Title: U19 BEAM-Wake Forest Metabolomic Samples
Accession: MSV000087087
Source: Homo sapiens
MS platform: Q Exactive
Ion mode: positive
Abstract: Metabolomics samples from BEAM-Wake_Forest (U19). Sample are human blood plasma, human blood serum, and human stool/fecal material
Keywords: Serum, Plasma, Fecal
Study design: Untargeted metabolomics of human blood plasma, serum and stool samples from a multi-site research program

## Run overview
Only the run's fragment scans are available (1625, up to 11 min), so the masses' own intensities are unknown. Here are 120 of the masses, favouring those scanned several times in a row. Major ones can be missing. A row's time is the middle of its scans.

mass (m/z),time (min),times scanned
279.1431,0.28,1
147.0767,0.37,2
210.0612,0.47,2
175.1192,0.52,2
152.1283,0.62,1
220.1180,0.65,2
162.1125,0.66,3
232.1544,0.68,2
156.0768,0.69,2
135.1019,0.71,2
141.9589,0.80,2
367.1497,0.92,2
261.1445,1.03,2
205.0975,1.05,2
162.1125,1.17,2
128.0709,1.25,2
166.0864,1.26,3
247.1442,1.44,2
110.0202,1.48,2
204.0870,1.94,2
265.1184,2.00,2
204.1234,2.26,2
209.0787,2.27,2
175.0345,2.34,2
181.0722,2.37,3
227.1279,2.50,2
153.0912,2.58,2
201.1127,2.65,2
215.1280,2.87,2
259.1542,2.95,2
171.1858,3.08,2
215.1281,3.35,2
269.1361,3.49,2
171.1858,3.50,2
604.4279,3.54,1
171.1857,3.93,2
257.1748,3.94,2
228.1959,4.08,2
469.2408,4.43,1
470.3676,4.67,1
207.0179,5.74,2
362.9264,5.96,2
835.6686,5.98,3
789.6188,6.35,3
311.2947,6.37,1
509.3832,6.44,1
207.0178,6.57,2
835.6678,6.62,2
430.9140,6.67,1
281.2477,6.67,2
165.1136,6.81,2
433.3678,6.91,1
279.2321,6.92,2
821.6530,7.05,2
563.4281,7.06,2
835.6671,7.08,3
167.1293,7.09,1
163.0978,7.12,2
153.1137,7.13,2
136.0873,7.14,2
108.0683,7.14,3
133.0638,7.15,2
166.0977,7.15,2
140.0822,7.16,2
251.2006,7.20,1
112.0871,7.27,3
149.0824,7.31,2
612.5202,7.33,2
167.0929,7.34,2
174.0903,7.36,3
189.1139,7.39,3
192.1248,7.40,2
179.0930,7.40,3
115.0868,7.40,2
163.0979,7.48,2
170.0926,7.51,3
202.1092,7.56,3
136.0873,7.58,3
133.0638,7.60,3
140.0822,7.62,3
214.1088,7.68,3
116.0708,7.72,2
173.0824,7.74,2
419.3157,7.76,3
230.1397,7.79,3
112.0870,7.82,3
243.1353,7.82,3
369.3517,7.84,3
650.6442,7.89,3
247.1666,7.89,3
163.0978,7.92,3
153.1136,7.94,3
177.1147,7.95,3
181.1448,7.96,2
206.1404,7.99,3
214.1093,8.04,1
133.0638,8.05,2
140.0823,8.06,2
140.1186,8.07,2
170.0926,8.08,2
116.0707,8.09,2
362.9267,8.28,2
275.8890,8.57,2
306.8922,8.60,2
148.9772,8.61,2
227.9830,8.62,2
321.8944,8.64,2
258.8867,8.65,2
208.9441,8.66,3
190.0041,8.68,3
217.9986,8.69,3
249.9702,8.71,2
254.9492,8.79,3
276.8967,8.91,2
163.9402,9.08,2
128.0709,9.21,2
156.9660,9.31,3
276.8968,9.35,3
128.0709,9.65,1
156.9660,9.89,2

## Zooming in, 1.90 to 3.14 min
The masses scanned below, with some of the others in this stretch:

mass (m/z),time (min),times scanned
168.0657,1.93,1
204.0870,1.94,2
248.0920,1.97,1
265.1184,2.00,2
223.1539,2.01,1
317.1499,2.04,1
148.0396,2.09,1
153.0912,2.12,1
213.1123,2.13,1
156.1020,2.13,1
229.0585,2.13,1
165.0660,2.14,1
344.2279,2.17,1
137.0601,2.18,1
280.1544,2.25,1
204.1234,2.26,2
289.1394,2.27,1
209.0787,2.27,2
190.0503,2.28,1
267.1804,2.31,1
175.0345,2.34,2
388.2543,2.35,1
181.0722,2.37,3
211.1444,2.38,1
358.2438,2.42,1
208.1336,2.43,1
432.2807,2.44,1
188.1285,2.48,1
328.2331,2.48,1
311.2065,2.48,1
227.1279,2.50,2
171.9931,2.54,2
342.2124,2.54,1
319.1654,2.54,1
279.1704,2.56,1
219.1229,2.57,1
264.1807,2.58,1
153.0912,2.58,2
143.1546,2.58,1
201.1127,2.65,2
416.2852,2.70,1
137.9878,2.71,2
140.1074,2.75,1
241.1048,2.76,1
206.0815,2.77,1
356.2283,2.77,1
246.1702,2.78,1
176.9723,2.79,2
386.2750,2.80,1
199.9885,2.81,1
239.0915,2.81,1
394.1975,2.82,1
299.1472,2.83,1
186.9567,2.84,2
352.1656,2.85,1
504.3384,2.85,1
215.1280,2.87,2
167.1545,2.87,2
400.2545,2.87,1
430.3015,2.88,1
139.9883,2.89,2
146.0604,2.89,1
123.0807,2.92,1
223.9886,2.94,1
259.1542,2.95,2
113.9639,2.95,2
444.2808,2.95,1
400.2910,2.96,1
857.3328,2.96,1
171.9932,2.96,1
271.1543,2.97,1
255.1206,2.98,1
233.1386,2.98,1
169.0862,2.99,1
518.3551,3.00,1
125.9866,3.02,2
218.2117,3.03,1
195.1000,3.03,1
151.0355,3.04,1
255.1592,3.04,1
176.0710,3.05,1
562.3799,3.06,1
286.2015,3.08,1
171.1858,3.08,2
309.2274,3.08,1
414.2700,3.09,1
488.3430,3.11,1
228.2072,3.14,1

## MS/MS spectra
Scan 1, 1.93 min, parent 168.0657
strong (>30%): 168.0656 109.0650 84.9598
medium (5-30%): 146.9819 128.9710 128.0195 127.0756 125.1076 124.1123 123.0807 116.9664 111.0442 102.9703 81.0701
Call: Assigned product ions: 111.0442 C6H7O2+, 109.0650 C7H9O+, 81.0701 C6H9+. Tentative composition C8H10NO3+.

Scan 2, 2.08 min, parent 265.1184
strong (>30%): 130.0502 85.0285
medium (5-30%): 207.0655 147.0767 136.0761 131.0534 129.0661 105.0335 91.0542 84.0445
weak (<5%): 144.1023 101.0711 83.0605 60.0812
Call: Likely Phenylacetylglutamine, NC(=O)CCC(NC(=O)Cc1ccccc1)C(=O)O (C13H16N2O4, [M+H]+). Confidence 0.84. Class: Carboxylic acids and derivatives.
Candidates for C13H16N2O4 [M+H]+, with the chance of each: 0.84 Phenylacetylglutamine, NC(=O)CCC(NC(=O)Cc1ccccc1)C(=O)O; 0.16 something else

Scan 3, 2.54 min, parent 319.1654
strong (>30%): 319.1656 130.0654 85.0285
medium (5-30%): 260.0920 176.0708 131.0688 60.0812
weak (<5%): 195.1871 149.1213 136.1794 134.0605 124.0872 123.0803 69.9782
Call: [M+H]+ of C17H22N2O4; best candidate, uncertain: C[N+](C)(C)CC(CC(=O)[O-])OC(=O)Cc1c[nH]c2ccccc12. Confidence 0.61. Class: Indoles and derivatives.
Candidates for C17H22N2O4 [M+H]+, with the chance of each: 0.61 C[N+](C)(C)CC(CC(=O)[O-])OC(=O)Cc1c[nH]c2ccccc12; 0.39 something else

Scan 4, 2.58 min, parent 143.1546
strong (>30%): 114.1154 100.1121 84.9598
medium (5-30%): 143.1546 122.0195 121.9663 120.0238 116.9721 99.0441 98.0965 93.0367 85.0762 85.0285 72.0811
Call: Assigned product ions: 100.1121 C6H14N+, 98.0965 C6H12N+, 85.0762 C4H9N2+, 72.0811 C4H10N+. Ion C8H19N2+, likely [M+H]+ of C8H18N2; structure open. Confidence 0.84.

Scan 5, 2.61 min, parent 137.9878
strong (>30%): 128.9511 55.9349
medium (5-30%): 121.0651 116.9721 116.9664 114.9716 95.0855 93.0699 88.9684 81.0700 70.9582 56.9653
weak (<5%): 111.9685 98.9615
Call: Reads as inorganic or metal-containing ion. Confidence 0.80.

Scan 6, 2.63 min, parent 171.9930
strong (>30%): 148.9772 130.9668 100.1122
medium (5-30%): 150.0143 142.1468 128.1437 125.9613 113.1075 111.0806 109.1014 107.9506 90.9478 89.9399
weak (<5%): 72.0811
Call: Reads as inorganic or metal-containing ion. Confidence 0.80.

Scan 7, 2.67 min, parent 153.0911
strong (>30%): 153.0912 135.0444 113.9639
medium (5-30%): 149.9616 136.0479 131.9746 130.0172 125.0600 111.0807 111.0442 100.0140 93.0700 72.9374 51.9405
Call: Peaks explained: 125.0600 C7H9O2+, 111.0807 C7H11O+, 111.0442 C6H7O2+, 93.0700 C7H9+. Tentative composition C9H13O2+. Some main peaks are unassigned, so the spectrum may be mixed.

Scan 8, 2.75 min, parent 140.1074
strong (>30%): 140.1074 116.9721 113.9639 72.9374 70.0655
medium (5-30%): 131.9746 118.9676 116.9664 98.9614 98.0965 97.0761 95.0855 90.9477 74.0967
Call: Assigned product ions: 98.0965 C6H12N+, 95.0855 C7H11+, 74.0967 C4H12N+, 70.0655 C4H8N+. Tentative composition C8H14NO+.

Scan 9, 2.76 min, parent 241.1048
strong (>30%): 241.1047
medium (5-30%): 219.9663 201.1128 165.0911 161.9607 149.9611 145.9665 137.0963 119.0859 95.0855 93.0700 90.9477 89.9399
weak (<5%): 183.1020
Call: [M+Na]+ of C10H18O5; a weak lead is 4-hydroxydecanedioic acid, O=C(O)CCCCCC(O)CCC(=O)O or something close to it. Confidence 0.64. Class: Hydroxy acids and derivatives. This ion alone may not settle the call.

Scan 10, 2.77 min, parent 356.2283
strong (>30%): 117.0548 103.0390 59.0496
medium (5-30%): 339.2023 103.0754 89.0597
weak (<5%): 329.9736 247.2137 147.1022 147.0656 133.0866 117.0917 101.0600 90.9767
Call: Assigned product ions: 117.0548 C5H9O3+, 103.0390 C4H7O3+, 89.0597 C4H9O2+, 59.0496 C3H7O+. [M+NH4]+ of C15H30O8; a weak lead is CCOC(=O)COCCOCCOCCOCCOCCOC or something close to it. Confidence 0.51. Class: Carboxylic acids and derivatives.
Candidates for C15H30O8 [M+NH4]+, with the chance of each: 0.06 CCOCCOCCOCCOCCOCCOCC(=O)OC; 0.06 CCOC(=O)COCCOCCOCCOCCOCCOC; 0.88 something else

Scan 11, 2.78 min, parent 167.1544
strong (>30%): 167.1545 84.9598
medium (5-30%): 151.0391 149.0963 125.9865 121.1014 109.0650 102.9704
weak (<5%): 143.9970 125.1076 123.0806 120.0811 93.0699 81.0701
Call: Tentative composition C10H19N2+. This spectrum alone may not be enough to confirm it. Some main peaks are unassigned, so the spectrum may be mixed.

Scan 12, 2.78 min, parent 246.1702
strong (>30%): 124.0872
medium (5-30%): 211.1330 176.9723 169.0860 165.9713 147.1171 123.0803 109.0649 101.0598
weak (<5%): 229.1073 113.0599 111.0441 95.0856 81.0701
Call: Assigned product ions: 169.0860 C9H13O3+, 109.0649 C7H9O+. Ion C12H24NO4+, likely [M+NH4]+ of C12H20O4; structure open.

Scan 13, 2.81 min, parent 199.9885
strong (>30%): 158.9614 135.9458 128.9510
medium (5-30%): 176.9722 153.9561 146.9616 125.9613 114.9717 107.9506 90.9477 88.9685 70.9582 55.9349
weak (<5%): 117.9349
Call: Reads as inorganic or metal-containing ion. Confidence 0.80.

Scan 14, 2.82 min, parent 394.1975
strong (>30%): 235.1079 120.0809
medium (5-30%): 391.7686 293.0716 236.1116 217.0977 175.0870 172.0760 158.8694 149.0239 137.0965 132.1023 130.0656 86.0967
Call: Assigned product ions: 235.1079 C12H15N2O3+, 175.0870 C10H11N2O+, 149.0239 C8H5O3+, 132.1023 C6H14NO2+, 120.0809 C8H10N+, 86.0967 C5H12N+. Ion C19H28N3O6+, likely [M+H]+ of C19H27N3O6; structure open. Confidence 0.94. Class: Polypeptides.

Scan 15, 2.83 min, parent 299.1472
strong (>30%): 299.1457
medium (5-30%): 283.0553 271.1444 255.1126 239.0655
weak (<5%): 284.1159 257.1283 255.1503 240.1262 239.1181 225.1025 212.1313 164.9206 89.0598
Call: Tentative composition C13H24NaO6+. This ion alone may not settle the call.

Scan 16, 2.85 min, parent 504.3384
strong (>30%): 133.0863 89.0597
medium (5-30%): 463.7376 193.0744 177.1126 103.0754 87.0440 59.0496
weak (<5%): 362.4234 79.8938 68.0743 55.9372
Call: Peaks explained: 177.1126 C8H17O4+, 133.0863 C6H13O3+, 89.0597 C4H9O2+. [M+NH4]+ of C22H46O11; best candidate, uncertain: CCOCCOCCOCCOCCOCCOCCOCCOCCOCCOCCO. Confidence 0.61. Class: Organooxygen compounds.
Candidates for C22H46O11 [M+NH4]+, with the chance of each: 0.61 CCOCCOCCOCCOCCOCCOCCOCCOCCOCCOCCO; 0.03 OCCOCCOCCOCCOCCCCOCCOCCOCCOCCOCCO; 0.36 something else

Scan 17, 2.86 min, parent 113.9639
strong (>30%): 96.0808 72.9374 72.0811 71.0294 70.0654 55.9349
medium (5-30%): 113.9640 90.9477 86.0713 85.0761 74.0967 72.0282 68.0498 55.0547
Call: Probably not a sample metabolite as such: iron adduct ion, FeC2H4NO+. This scan alone may not settle the call. Confidence 0.95.

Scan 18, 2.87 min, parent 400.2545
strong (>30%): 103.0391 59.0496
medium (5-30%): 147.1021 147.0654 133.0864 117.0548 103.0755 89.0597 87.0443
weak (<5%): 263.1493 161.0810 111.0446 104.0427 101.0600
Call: Assigned ions: 147.0654 C6H11O4+, 117.0548 C5H9O3+, 103.0755 C5H11O2+, 103.0391 C4H7O3+, 89.0597 C4H9O2+, 59.0496 C3H7O+. Ion C17H38NO9+, likely [M+NH4]+ of C17H34O9; structure open. Confidence 0.99. Class: Carboxylic acids and derivatives.
Candidates for C17H34O9 [M+NH4]+, with the chance of each: 0.14 CCOCCOCCOCCOCCOCCOCCOCC(=O)OC; 0.12 CCOC(=O)COCCOCCOCCOCCOCCOCCOC; 0.74 something else

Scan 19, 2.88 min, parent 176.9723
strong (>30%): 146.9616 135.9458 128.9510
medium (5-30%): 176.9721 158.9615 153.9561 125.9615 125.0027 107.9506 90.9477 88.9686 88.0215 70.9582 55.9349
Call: Reads as inorganic or metal-containing ion. Confidence 0.80.

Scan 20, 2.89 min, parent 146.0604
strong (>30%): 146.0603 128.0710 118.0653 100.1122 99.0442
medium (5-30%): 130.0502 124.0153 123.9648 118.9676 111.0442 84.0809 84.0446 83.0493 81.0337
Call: Assigned ions: 118.0653 C8H8N+, 81.0337 C5H5O+. Ion formula C9H8NO+; adduct and structure open. Some main peaks are unassigned, so the spectrum may be mixed.

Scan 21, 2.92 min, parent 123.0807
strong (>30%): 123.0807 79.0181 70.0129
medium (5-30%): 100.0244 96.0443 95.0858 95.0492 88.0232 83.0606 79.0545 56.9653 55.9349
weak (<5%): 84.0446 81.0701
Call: Assigned product ions: 95.0858 C7H11+, 95.0492 C6H7O+, 81.0701 C6H9+, 79.0545 C6H7+, 79.0181 C5H3O+. Ion C8H11O+, likely [M+H]+ of C8H10O; structure open.

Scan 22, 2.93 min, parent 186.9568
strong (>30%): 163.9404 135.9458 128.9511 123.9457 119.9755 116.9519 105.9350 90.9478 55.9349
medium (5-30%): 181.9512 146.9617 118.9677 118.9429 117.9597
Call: Reads as inorganic or metal-containing ion. Confidence 0.80.

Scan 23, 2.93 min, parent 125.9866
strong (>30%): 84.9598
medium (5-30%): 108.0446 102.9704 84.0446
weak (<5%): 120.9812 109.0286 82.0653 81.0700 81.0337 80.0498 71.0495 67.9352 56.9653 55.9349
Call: Probably not a sample metabolite as such: calcium adduct ion, CaC3H4NO2+. Confidence 0.65.

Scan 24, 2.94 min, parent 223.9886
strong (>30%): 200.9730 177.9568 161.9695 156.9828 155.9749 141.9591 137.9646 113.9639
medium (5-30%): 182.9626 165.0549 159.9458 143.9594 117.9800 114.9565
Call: Reads as inorganic or metal-containing ion. Confidence 0.80.

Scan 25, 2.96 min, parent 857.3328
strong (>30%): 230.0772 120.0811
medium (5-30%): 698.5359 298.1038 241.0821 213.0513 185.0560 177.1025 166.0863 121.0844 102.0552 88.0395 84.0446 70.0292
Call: By mass alone: 120.0811 C8H10N+, 102.0552 C4H8NO2+, 88.0395 C3H6NO2+, 84.0446 C4H6NO+, 70.0292 C3H4NO+. Commonly read as 120.0811 (phenylalanine immonium), though other structures fit.

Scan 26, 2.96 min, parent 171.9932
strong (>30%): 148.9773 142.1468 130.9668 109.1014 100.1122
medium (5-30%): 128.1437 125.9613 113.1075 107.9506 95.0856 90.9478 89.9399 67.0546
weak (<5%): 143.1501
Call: Reads as inorganic or metal-containing ion. Confidence 0.80.

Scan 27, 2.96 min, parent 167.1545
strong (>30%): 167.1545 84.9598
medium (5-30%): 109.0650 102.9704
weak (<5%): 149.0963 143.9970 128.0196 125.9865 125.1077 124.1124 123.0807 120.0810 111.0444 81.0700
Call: Tentative composition C10H19N2+. This spectrum alone may not be enough to confirm it. Some main peaks are unassigned, so the spectrum may be mixed.

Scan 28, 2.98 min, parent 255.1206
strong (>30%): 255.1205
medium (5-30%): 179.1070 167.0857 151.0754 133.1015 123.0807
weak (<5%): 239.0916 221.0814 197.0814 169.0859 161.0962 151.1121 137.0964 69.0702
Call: [M+Na]+ of C11H20O5; a weak lead is 8-(3-hydroxypropoxy)-8-oxooctanoic acid, O=C(O)CCCCCCC(=O)OCCCO or something close to it. This ion alone may not settle the call. Confidence 0.52.

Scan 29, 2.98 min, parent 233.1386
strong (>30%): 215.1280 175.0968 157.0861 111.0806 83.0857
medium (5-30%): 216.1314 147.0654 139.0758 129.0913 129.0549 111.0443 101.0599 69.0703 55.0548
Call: Comes out with scan 28, and the two masses fit one molecule, C11H20O5, as [M+Na]+ there and [M+H]+ here. Assigned ions: 215.1280 C11H19O4+, 175.0968 C8H15O4+, 157.0861 C8H13O3+, 111.0806 C7H11O+, 83.0857 C6H11+, 55.0548 C4H7+. [M+H]+ of C11H20O5; a weak lead is 8-(3-hydroxypropoxy)-8-oxooctanoic acid, O=C(O)CCCCCCC(=O)OCCCO or something close to it. Confidence 0.52.
Candidates for C11H20O5 [M+H]+, with the chance of each: 0.38 8-(3-hydroxypropoxy)-8-oxooctanoic acid, O=C(O)CCCCCCC(=O)OCCCO; 0.04 CC(O)COC(=O)CCCCCCC(=O)O (in silico); 0.58 something else

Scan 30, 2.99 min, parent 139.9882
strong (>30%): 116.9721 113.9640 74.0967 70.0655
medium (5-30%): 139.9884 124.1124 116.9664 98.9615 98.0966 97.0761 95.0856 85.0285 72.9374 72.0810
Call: Reads as inorganic or metal-containing ion. Confidence 0.80.

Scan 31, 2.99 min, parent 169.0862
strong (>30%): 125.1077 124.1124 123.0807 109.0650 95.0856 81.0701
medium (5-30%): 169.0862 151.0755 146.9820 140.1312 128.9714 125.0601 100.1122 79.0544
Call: Fragments: 123.0807 C8H11O+, 109.0650 C7H9O+, 95.0856 C7H11+, 81.0701 C6H9+. Ion C9H13O3+, likely [M+H]+ of C9H12O3; structure open. Confidence 0.88.

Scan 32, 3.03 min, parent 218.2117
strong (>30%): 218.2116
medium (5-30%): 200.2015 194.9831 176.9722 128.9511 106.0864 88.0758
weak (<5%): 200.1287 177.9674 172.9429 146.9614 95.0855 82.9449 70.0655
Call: Assigned product ions: 200.2015 C12H26NO+, 95.0855 C7H11+. Ion formula C12H28NO2+; adduct and structure open.

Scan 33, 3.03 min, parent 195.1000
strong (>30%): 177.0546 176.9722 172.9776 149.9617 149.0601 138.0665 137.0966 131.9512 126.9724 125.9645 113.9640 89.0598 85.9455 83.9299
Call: Tentative composition C9H16NaO3+. This spectrum alone may not be enough to confirm it.

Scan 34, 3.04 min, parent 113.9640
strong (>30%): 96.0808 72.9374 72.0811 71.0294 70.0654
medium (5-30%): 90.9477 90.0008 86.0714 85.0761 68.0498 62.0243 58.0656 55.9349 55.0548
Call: Probably not a sample metabolite as such: iron adduct ion, FeC2H4NO+. This scan alone may not settle the call. Confidence 0.95.

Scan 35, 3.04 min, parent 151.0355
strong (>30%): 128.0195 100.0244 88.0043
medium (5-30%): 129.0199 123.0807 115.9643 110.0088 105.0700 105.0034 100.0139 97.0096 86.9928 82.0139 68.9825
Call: Probably not a sample metabolite as such: magnesium adduct ion, MgC5H7N2O2+. This scan alone may not settle the call. Confidence 0.77.

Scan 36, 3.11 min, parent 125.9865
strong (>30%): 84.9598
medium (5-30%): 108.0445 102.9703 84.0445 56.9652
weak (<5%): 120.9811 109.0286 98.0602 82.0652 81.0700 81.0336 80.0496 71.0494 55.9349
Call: Probably not a sample metabolite as such: calcium adduct ion, CaC3H4NO2+. Confidence 0.65.

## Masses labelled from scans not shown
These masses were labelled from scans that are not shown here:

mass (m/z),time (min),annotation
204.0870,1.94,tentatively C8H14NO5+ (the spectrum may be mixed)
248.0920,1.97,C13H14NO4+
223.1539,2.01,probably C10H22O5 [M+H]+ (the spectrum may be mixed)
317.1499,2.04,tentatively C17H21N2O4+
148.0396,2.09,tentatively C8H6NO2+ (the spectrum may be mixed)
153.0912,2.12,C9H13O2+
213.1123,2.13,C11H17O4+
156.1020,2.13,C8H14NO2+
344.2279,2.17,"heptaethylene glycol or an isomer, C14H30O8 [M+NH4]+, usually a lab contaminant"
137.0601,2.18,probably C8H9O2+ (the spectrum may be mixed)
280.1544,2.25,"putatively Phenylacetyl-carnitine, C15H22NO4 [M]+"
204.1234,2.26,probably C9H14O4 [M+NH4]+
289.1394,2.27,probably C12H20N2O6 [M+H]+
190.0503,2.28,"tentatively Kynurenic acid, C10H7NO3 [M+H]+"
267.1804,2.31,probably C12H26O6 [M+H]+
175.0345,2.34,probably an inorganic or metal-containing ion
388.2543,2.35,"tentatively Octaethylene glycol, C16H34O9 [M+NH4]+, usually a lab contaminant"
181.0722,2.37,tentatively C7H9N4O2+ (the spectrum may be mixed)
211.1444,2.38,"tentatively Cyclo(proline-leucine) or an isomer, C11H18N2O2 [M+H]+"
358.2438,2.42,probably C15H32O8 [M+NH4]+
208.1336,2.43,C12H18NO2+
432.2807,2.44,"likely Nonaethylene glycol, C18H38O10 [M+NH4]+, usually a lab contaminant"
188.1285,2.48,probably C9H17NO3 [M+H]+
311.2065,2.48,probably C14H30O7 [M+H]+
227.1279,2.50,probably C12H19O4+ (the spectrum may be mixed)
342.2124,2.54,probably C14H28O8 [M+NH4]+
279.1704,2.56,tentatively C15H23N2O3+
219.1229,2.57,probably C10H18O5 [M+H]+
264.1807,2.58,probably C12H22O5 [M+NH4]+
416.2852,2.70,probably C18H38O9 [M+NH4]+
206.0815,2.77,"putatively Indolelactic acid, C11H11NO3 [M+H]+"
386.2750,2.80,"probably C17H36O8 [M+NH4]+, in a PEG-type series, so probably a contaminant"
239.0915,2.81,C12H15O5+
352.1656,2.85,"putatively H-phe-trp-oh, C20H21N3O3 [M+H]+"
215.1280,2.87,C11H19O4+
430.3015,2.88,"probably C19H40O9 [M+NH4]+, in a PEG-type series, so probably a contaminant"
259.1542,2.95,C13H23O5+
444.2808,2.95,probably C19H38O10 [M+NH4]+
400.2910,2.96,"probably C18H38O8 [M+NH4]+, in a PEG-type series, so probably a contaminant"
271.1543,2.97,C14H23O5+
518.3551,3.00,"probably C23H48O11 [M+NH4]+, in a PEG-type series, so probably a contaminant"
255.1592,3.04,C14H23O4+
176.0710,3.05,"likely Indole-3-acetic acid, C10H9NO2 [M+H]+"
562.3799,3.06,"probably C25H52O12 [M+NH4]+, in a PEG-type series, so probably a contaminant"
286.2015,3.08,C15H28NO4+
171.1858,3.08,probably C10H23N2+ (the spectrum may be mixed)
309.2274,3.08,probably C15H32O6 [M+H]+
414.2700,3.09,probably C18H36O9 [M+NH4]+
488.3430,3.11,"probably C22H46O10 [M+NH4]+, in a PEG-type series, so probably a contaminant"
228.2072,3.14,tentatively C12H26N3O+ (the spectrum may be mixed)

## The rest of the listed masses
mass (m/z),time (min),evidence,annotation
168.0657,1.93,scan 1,tentatively C8H10NO3+
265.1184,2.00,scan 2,"likely Phenylacetylglutamine, C13H16N2O4 [M+H]+"
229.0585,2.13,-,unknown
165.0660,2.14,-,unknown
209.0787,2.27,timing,probably [M+Na]+ of the molecule that gives 204.1234 (C9H14O4)
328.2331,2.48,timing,probably [M+NH4]+ of the molecule that gives 311.2065 (C14H30O7)
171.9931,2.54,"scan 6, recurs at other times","probably an inorganic or metal-containing ion (perhaps background, or a peak's tail)"
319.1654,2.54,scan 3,"tentatively C[N+](C)(C)CC(CC(=O)[O-])OC(=O)Cc1c[nH]c2ccccc12, C17H22N2O4 [M+H]+"
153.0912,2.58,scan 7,tentatively C9H13O2+ (the spectrum may be mixed)
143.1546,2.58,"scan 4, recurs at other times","probably C8H18N2 [M+H]+ (perhaps background, or a peak's tail)"
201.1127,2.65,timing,probably [M+H-H2O]+ of the molecule that gives 219.1229 (C10H18O5)
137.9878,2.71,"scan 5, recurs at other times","probably an inorganic or metal-containing ion (perhaps background, or a peak's tail)"
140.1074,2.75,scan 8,tentatively C8H14NO+
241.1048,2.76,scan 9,"tentatively 4-hydroxydecanedioic acid or an isomer, C10H18O5 [M+Na]+"
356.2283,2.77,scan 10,"tentatively CCOC(=O)COCCOCCOCCOCCOCCOC or an isomer, C15H30O8 [M+NH4]+, usually a lab contaminant"
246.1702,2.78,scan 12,probably C12H20O4 [M+NH4]+
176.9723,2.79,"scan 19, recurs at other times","probably an inorganic or metal-containing ion (perhaps background, or a peak's tail)"
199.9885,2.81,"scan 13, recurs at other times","probably an inorganic or metal-containing ion (perhaps background, or a peak's tail)"
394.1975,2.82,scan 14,probably C19H27N3O6 [M+H]+
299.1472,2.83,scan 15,tentatively C13H24NaO6+
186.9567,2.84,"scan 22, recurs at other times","probably an inorganic or metal-containing ion (perhaps background, or a peak's tail)"
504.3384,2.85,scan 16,"tentatively CCOCCOCCOCCOCCOCCOCCOCCOCCOCCOCCO, C22H46O11 [M+NH4]+, usually a lab contaminant"
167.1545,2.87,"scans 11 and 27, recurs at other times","tentatively C10H19N2+ (the spectrum may be mixed) (perhaps background, or a peak's tail)"
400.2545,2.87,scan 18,probably C17H34O9 [M+NH4]+
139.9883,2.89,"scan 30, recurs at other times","probably an inorganic or metal-containing ion (perhaps background, or a peak's tail)"
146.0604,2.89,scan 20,probably C9H8NO+ (the spectrum may be mixed)
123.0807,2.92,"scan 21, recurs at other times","probably C8H10O [M+H]+ (perhaps background, or a peak's tail)"
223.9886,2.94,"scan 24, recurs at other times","probably an inorganic or metal-containing ion (perhaps background, or a peak's tail)"
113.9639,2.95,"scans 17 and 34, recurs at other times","probably an iron adduct ion (perhaps background, or a peak's tail)"
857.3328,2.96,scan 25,unknown
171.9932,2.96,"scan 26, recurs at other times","probably an inorganic or metal-containing ion (perhaps background, or a peak's tail)"
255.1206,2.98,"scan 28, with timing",probably [M+Na]+ of the molecule that gives 233.1386 (tentatively 8-(3-hydroxypropoxy)-8-oxooctanoic acid or an isomer)
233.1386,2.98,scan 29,"tentatively 8-(3-hydroxypropoxy)-8-oxooctanoic acid or an isomer, C11H20O5 [M+H]+"
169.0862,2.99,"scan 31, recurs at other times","probably C9H12O3 [M+H]+ (perhaps background, or a peak's tail)"
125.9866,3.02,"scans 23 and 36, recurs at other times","probably a calcium adduct ion (perhaps background, or a peak's tail)"
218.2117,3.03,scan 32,probably C12H28NO2+
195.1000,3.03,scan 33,tentatively C9H16NaO3+
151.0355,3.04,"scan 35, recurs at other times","probably a magnesium adduct ion (perhaps background, or a peak's tail)"

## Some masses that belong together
- At 2.26 min, 2 masses probably come from one molecule, C9H14O4: 204.1234 [M+NH4]+ and 209.0787 [M+Na]+.
- At 2.48 min, 2 masses probably come from one molecule, C14H30O7: 311.2065 [M+H]+ and 328.2331 [M+NH4]+.
- At 2.57 min, 2 masses probably come from one molecule, C10H18O5: 219.1229 [M+H]+ and 201.1127 [M+H-H2O]+.
- At 2.98 min, 2 masses probably come from one molecule, tentatively 8-(3-hydroxypropoxy)-8-oxooctanoic acid or an isomer (C11H20O5): 233.1386 [M+H]+ and 255.1206 [M+Na]+.